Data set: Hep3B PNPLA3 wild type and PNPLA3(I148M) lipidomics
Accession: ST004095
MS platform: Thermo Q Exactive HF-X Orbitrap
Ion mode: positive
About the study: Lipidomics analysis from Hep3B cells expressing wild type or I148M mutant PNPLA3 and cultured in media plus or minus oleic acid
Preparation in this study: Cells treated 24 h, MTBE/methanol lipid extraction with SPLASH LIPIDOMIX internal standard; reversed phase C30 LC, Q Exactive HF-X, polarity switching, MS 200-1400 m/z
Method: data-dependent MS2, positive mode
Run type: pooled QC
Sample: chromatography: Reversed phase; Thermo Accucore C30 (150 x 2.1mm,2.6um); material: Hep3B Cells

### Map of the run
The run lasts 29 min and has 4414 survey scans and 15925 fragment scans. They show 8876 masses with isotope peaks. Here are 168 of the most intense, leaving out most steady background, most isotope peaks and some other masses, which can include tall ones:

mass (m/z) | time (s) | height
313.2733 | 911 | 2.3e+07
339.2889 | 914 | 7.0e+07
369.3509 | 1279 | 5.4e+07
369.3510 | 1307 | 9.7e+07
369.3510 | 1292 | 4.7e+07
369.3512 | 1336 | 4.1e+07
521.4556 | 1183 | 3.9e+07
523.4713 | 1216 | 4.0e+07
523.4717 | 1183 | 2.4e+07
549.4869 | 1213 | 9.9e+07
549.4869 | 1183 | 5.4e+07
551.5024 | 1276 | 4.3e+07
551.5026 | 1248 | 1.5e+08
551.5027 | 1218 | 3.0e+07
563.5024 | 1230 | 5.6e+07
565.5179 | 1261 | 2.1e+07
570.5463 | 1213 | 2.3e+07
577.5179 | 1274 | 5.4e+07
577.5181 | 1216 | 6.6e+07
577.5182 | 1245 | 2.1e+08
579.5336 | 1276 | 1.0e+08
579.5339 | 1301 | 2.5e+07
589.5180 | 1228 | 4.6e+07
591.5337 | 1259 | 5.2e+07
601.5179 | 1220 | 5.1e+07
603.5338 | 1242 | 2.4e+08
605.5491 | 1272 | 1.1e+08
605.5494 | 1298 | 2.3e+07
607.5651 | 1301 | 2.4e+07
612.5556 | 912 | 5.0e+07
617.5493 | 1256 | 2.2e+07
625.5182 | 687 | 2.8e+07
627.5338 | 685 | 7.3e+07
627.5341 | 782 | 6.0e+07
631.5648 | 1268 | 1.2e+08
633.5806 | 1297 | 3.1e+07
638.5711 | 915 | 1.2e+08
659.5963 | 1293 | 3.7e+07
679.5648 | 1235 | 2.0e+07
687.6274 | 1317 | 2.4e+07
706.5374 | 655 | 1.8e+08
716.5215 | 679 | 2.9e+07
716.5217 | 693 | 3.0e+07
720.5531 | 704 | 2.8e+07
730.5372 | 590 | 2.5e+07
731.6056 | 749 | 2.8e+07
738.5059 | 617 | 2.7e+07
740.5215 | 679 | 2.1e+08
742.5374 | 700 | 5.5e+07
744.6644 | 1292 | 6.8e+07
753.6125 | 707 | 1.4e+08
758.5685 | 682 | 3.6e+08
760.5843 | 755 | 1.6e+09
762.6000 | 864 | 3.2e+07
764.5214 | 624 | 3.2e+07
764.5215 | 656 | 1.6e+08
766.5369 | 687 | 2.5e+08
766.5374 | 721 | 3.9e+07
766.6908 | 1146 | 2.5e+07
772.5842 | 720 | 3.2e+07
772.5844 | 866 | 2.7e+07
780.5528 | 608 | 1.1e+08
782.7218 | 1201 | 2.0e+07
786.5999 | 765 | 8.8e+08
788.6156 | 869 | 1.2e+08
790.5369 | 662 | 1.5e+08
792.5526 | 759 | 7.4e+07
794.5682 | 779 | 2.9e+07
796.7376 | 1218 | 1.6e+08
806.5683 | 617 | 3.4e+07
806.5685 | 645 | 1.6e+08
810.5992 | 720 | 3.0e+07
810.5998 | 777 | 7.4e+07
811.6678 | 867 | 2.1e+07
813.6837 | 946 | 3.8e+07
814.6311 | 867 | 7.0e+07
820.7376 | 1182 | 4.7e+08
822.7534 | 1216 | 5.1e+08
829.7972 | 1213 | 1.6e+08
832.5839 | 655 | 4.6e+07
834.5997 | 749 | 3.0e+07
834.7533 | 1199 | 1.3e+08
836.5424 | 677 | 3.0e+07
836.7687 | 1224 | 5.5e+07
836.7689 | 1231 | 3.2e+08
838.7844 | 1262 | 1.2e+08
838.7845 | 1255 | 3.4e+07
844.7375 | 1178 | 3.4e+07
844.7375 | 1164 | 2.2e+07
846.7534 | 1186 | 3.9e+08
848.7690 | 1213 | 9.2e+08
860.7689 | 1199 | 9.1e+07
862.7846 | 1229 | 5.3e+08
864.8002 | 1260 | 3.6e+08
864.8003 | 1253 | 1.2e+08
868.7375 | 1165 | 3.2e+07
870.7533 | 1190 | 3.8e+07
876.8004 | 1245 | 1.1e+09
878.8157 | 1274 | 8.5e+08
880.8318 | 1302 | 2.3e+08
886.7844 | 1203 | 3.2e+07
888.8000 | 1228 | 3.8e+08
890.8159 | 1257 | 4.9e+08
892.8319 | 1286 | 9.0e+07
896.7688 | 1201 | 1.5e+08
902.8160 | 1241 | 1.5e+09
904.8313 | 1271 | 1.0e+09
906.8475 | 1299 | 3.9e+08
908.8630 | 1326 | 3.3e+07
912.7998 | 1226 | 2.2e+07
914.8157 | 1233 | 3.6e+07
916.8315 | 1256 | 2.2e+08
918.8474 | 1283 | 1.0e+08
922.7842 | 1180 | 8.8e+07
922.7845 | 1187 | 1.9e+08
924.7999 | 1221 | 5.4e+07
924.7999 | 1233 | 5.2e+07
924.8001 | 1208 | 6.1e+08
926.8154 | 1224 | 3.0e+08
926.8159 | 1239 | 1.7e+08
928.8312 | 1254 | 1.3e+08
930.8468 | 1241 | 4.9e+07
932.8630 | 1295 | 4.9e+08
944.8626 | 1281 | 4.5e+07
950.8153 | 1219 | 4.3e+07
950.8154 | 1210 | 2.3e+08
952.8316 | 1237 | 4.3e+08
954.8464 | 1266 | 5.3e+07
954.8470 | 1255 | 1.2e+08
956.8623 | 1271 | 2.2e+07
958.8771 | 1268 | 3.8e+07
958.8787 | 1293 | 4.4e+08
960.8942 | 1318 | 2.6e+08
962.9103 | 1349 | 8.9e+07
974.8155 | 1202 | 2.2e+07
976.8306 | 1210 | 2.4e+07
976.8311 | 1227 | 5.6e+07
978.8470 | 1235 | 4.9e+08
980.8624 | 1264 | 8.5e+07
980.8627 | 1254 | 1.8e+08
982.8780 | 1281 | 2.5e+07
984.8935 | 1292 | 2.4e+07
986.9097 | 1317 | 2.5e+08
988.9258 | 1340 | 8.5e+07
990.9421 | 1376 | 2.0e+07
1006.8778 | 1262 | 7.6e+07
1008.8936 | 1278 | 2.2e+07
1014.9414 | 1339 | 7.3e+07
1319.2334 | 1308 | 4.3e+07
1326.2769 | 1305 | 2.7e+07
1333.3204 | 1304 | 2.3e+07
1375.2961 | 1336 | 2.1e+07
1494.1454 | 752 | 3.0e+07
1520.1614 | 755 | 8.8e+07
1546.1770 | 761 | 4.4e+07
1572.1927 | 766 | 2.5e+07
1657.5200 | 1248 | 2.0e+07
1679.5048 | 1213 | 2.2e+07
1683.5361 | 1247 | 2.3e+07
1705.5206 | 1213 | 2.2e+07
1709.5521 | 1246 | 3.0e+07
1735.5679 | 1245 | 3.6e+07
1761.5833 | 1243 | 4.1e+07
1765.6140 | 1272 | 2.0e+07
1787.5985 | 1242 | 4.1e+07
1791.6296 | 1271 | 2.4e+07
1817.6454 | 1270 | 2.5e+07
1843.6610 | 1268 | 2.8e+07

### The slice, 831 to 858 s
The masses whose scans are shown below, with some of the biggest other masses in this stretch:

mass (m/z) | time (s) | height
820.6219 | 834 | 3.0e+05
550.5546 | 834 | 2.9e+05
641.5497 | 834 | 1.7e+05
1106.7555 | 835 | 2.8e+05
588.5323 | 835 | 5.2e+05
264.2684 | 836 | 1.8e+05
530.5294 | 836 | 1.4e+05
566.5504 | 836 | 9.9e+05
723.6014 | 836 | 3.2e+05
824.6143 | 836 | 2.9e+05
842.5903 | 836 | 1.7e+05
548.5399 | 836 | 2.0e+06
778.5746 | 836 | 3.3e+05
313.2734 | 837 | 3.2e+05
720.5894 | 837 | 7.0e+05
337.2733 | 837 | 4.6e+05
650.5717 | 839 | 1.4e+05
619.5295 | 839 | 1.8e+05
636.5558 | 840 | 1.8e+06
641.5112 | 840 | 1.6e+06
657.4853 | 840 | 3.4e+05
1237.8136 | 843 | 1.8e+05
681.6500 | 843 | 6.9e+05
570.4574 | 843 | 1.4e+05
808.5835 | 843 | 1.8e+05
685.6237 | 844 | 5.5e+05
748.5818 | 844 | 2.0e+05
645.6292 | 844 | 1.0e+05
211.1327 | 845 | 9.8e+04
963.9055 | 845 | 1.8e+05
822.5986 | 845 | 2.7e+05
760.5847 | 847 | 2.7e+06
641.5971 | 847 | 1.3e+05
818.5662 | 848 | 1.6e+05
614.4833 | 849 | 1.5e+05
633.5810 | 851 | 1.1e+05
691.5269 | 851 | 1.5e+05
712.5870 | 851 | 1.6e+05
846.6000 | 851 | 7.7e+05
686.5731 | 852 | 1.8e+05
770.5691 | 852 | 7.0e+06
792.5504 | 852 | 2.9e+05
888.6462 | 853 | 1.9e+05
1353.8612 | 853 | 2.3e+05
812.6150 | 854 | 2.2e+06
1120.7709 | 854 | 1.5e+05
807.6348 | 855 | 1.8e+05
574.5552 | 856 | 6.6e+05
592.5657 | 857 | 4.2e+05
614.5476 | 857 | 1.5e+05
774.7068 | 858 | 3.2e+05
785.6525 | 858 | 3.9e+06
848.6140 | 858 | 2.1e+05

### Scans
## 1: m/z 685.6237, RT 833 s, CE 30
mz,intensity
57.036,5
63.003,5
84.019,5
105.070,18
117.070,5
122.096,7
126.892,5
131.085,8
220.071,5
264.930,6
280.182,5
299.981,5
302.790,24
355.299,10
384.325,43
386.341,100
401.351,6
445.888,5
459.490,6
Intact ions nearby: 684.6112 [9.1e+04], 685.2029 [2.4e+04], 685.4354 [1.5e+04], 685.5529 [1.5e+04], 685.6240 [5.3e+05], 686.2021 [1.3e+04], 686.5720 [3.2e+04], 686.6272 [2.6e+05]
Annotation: Tentative formulas, best first: C42H86O4P+, score 0.14.

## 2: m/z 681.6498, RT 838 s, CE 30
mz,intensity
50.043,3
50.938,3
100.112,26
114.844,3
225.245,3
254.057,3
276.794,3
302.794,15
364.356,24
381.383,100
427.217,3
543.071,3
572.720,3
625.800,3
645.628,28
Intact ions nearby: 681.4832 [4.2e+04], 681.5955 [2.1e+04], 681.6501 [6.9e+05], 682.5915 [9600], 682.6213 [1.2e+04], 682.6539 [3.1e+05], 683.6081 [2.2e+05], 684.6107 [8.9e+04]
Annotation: Composition C42H85N2O4+; not identified further.

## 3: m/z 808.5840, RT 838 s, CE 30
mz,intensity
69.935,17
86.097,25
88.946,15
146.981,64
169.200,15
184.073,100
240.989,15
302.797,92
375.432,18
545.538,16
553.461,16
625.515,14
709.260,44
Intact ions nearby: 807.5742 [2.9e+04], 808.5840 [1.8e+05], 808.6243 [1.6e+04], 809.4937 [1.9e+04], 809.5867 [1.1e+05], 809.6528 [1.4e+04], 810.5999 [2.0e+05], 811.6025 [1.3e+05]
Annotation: Likely formula C46H84NO9P ([M+H-H2O]+, ion C46H83NO8P+). Much of the strong signal is not assigned to this ion.

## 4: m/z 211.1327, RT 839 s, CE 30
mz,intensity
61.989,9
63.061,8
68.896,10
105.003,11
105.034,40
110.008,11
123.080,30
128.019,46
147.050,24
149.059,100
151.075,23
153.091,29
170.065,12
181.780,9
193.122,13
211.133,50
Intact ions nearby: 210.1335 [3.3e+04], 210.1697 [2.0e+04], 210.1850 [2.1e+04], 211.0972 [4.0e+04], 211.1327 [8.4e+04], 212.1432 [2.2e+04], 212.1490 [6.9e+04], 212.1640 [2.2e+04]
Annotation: Likely formula C12H18O3 ([M+H]+, ion C12H19O3+).
Assigned peaks: 211.133 precursor; 193.122 C12H17O2+; 153.091 C9H13O2+; 151.075 C9H11O2+; 149.059 C9H9O2+; 123.080 C8H11O+; 105.034 C7H5O+

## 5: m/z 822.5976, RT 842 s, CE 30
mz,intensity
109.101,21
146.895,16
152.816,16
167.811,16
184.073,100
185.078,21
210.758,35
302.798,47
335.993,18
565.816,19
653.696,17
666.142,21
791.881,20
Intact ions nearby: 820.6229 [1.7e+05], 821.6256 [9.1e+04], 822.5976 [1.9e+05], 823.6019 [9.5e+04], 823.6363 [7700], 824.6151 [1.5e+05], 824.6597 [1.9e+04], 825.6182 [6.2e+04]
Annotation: Composition C47H85NO8P+; not identified further. A better scan would help confirm this. Much of the strong signal is not assigned to this ion.

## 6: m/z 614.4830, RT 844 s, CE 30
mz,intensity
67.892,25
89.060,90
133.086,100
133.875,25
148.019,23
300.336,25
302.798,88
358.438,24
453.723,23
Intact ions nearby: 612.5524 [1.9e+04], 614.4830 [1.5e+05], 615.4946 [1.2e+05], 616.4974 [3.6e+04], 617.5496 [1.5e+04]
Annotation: Ion formula probably C31H68NO10+.

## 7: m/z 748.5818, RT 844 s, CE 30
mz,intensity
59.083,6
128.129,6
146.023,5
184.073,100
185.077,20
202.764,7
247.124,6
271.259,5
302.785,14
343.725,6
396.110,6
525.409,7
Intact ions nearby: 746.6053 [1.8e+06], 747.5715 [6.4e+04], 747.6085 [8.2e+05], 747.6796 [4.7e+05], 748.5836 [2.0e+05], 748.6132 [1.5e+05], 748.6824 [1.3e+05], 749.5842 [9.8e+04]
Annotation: Likely the lipid PC 33:0 (C41H82NO8P, [M+H]+). A better scan would help confirm this. The spectrum may be mixed.
Assigned peaks: 184.073 C5H15NO4P+

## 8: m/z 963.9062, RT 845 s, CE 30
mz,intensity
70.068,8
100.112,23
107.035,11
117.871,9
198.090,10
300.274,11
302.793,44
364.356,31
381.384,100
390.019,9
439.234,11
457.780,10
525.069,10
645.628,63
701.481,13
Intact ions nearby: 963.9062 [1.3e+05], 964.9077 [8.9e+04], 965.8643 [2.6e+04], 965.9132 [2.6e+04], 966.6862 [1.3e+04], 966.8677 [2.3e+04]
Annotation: Unknown.

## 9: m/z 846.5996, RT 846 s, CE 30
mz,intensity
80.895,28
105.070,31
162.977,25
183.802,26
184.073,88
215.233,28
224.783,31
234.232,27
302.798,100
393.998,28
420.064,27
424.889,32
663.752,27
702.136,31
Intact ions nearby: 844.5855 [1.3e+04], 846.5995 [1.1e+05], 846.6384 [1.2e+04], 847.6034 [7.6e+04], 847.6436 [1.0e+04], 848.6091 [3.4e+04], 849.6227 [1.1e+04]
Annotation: Precursor ion composition C49H85NO8P+; no structure assigned.
Assigned peaks: 184.073 C5H15NO4P+; 105.070 C8H9+

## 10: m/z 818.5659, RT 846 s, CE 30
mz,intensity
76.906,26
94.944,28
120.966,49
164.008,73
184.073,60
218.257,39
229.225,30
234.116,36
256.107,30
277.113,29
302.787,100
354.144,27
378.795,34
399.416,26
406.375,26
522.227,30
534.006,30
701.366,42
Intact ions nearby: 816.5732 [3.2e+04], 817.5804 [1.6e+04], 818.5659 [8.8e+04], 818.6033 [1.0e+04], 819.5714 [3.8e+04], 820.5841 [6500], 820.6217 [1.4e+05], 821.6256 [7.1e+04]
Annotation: Composition C45H82NNaO8P+; not identified further. Another ion of the same compound would help confirm this. Much of the strong signal is not assigned to this ion.

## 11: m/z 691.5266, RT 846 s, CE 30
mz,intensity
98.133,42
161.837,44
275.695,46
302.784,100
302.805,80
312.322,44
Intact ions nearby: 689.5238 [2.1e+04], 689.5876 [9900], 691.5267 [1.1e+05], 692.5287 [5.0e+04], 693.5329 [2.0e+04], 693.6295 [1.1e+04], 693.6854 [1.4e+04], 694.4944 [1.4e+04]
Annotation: Likely inorganic or metal-containing ion.

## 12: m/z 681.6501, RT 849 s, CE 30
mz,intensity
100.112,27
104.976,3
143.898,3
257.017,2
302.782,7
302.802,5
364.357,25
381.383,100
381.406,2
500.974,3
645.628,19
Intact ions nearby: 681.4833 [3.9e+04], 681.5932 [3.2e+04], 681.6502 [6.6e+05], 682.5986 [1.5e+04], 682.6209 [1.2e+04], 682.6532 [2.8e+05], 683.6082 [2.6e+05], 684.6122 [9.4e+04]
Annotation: Composition C42H85N2O4+; not identified further.

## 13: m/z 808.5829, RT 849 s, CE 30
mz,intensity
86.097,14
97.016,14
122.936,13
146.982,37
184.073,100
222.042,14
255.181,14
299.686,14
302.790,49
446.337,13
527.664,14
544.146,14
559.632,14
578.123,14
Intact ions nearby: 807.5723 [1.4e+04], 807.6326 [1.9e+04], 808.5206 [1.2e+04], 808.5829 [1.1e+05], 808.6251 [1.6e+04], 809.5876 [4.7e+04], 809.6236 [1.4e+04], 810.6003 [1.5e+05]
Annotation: Ion formula probably C44H84NNaO8P+. Another ion of the same compound would help confirm this.
Assigned peaks: 446.337 C22H50NNaO4P+; 222.042 C9H12NaO3P+•; 146.982 C2H5NaO4P+; 97.016 C4H3NO2+•; 86.097 C5H12N+

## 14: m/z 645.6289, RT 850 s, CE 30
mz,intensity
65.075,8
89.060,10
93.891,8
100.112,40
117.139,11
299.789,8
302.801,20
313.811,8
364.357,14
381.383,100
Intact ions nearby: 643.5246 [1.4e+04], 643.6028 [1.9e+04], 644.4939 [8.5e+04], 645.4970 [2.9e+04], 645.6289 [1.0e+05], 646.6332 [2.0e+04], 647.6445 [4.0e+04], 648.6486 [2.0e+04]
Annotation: Composition C42H81N2O2+; not identified further.

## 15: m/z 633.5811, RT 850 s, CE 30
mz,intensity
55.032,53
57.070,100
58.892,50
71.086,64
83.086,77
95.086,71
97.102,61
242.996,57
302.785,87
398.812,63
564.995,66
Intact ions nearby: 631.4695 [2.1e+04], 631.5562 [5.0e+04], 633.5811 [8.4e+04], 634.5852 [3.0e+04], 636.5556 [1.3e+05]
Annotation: Ion formula probably C41H77O4+.

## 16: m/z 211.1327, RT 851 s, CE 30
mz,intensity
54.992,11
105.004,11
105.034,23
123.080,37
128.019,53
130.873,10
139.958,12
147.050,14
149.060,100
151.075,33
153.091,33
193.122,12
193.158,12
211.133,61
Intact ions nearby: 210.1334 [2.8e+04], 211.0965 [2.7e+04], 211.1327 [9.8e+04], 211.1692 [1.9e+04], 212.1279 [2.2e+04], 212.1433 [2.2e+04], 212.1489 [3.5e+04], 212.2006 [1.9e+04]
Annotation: Likely formula C12H18O3 ([M+H]+, ion C12H19O3+).
Assigned peaks: 211.133 precursor; 193.122 C12H17O2+; 153.091 C9H13O2+; 151.075 C9H11O2+; 149.060 C9H9O2+; 123.080 C8H11O+; 105.034 C7H5O+

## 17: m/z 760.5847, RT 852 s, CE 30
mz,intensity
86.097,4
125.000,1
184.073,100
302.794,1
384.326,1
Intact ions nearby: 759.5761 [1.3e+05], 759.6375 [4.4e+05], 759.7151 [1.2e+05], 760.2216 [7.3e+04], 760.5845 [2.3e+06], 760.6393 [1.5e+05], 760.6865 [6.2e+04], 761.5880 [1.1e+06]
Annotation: [M+H]+ of PC 34:1, C42H82NO8P (rule-based lipid annotation). Only the total of carbons and double bonds is known.
Assigned peaks: 184.073 C5H15NO4P+; 86.097 C5H12N+

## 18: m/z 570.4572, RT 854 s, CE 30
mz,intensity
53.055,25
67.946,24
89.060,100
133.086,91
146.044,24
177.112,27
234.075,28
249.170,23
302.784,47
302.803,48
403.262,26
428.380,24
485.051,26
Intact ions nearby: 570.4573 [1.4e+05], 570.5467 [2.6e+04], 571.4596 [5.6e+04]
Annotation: Ion formula probably C29H64NO9+. This spectrum alone may not be enough to confirm it.
Assigned peaks: 249.170 C12H25O5+; 177.112 C8H17O4+; 133.086 C6H13O3+; 89.060 C4H9O2+

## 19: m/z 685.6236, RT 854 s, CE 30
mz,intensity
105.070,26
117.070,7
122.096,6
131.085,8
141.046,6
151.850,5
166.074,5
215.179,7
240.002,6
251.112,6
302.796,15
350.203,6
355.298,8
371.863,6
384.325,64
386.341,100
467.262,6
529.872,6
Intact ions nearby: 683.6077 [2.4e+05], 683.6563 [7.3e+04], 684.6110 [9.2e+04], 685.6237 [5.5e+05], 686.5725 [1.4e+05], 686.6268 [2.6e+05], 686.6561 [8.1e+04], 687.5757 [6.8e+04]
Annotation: Unknown.

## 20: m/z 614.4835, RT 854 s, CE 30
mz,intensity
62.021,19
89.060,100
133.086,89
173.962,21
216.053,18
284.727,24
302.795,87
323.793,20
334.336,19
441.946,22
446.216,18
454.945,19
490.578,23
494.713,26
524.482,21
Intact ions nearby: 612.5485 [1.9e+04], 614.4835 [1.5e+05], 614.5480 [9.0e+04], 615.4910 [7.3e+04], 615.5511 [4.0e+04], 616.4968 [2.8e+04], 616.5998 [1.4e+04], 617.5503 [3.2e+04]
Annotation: Unassigned.

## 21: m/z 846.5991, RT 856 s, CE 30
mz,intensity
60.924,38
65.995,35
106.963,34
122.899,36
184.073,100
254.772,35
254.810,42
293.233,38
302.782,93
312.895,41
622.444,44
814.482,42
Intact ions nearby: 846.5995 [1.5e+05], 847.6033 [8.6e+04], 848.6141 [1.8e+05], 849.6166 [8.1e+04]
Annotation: The ion is best explained as C49H85NO8P+.
Assigned peaks: 293.233 C15H33O5+; 184.073 C5H15NO4P+

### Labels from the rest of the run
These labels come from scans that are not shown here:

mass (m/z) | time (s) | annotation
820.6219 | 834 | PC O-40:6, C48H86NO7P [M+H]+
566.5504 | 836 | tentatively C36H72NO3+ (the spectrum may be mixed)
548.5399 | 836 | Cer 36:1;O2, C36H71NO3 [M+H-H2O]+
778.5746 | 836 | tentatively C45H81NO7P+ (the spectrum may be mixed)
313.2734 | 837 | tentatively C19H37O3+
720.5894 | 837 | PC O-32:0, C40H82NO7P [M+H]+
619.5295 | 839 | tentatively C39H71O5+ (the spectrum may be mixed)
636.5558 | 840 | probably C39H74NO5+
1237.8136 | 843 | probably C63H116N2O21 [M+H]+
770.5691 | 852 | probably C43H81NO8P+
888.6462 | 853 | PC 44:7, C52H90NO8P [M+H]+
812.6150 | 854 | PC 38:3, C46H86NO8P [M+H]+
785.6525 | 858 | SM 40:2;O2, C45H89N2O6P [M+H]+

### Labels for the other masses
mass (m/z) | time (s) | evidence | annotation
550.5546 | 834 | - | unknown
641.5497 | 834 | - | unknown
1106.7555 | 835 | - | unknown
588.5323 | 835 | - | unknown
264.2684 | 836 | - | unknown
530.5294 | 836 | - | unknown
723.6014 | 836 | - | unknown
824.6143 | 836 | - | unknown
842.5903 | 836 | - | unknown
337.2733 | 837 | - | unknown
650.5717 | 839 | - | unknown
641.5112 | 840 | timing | probably [M+Na]+ of the molecule that gives 636.5558 (C39H70O5)
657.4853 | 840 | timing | probably [M+K]+ of the molecule that gives 636.5558 (C39H70O5)
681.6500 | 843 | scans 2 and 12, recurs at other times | probably C42H85N2O4+ (perhaps background, or a peak's tail)
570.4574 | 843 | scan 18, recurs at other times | tentatively C29H64NO9+ (perhaps background, or a peak's tail)
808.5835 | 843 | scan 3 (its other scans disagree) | probably C46H84NO9P [M+H-H2O]+ (the spectrum may be mixed)
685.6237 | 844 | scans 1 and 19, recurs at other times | unknown (perhaps background, or a peak's tail)
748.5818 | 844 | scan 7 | likely PC 33:0, C41H82NO8P [M+H]+ (the spectrum may be mixed)
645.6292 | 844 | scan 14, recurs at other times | probably C42H81N2O2+ (perhaps background, or a peak's tail)
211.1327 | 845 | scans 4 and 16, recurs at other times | probably C12H18O3 [M+H]+ (perhaps background, or a peak's tail)
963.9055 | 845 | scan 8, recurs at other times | unknown (perhaps background, or a peak's tail)
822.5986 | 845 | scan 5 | probably C47H85NO8P+ (the spectrum may be mixed)
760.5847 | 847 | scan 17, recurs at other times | PC 34:1, C42H82NO8P [M+H]+ (perhaps background, or a peak's tail)
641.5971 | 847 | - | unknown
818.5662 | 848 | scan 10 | probably C45H82NNaO8P+ (the spectrum may be mixed)
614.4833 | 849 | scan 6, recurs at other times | tentatively C31H68NO10+ (perhaps background, or a peak's tail)
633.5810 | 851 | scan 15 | tentatively C41H77O4+
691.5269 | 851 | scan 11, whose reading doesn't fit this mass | unknown
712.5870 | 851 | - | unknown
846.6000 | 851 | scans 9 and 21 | C49H85NO8P+
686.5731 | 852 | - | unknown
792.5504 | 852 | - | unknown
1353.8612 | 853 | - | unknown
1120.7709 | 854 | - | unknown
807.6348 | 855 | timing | probably [M+Na]+ of the molecule that gives 785.6525 (SM 40:2;O2)
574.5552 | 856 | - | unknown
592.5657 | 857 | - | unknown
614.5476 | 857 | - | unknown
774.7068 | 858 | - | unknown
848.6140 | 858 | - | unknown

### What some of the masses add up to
- At 840 s, 3 masses probably come from one molecule, C39H70O5: 636.5558 [M+NH4]+, 641.5112 [M+Na]+ and 657.4853 [M+K]+.
- At 858 s, 2 masses probably come from one molecule, SM 40:2;O2 (C45H89N2O6P): 785.6525 [M+H]+ and 807.6348 [M+Na]+.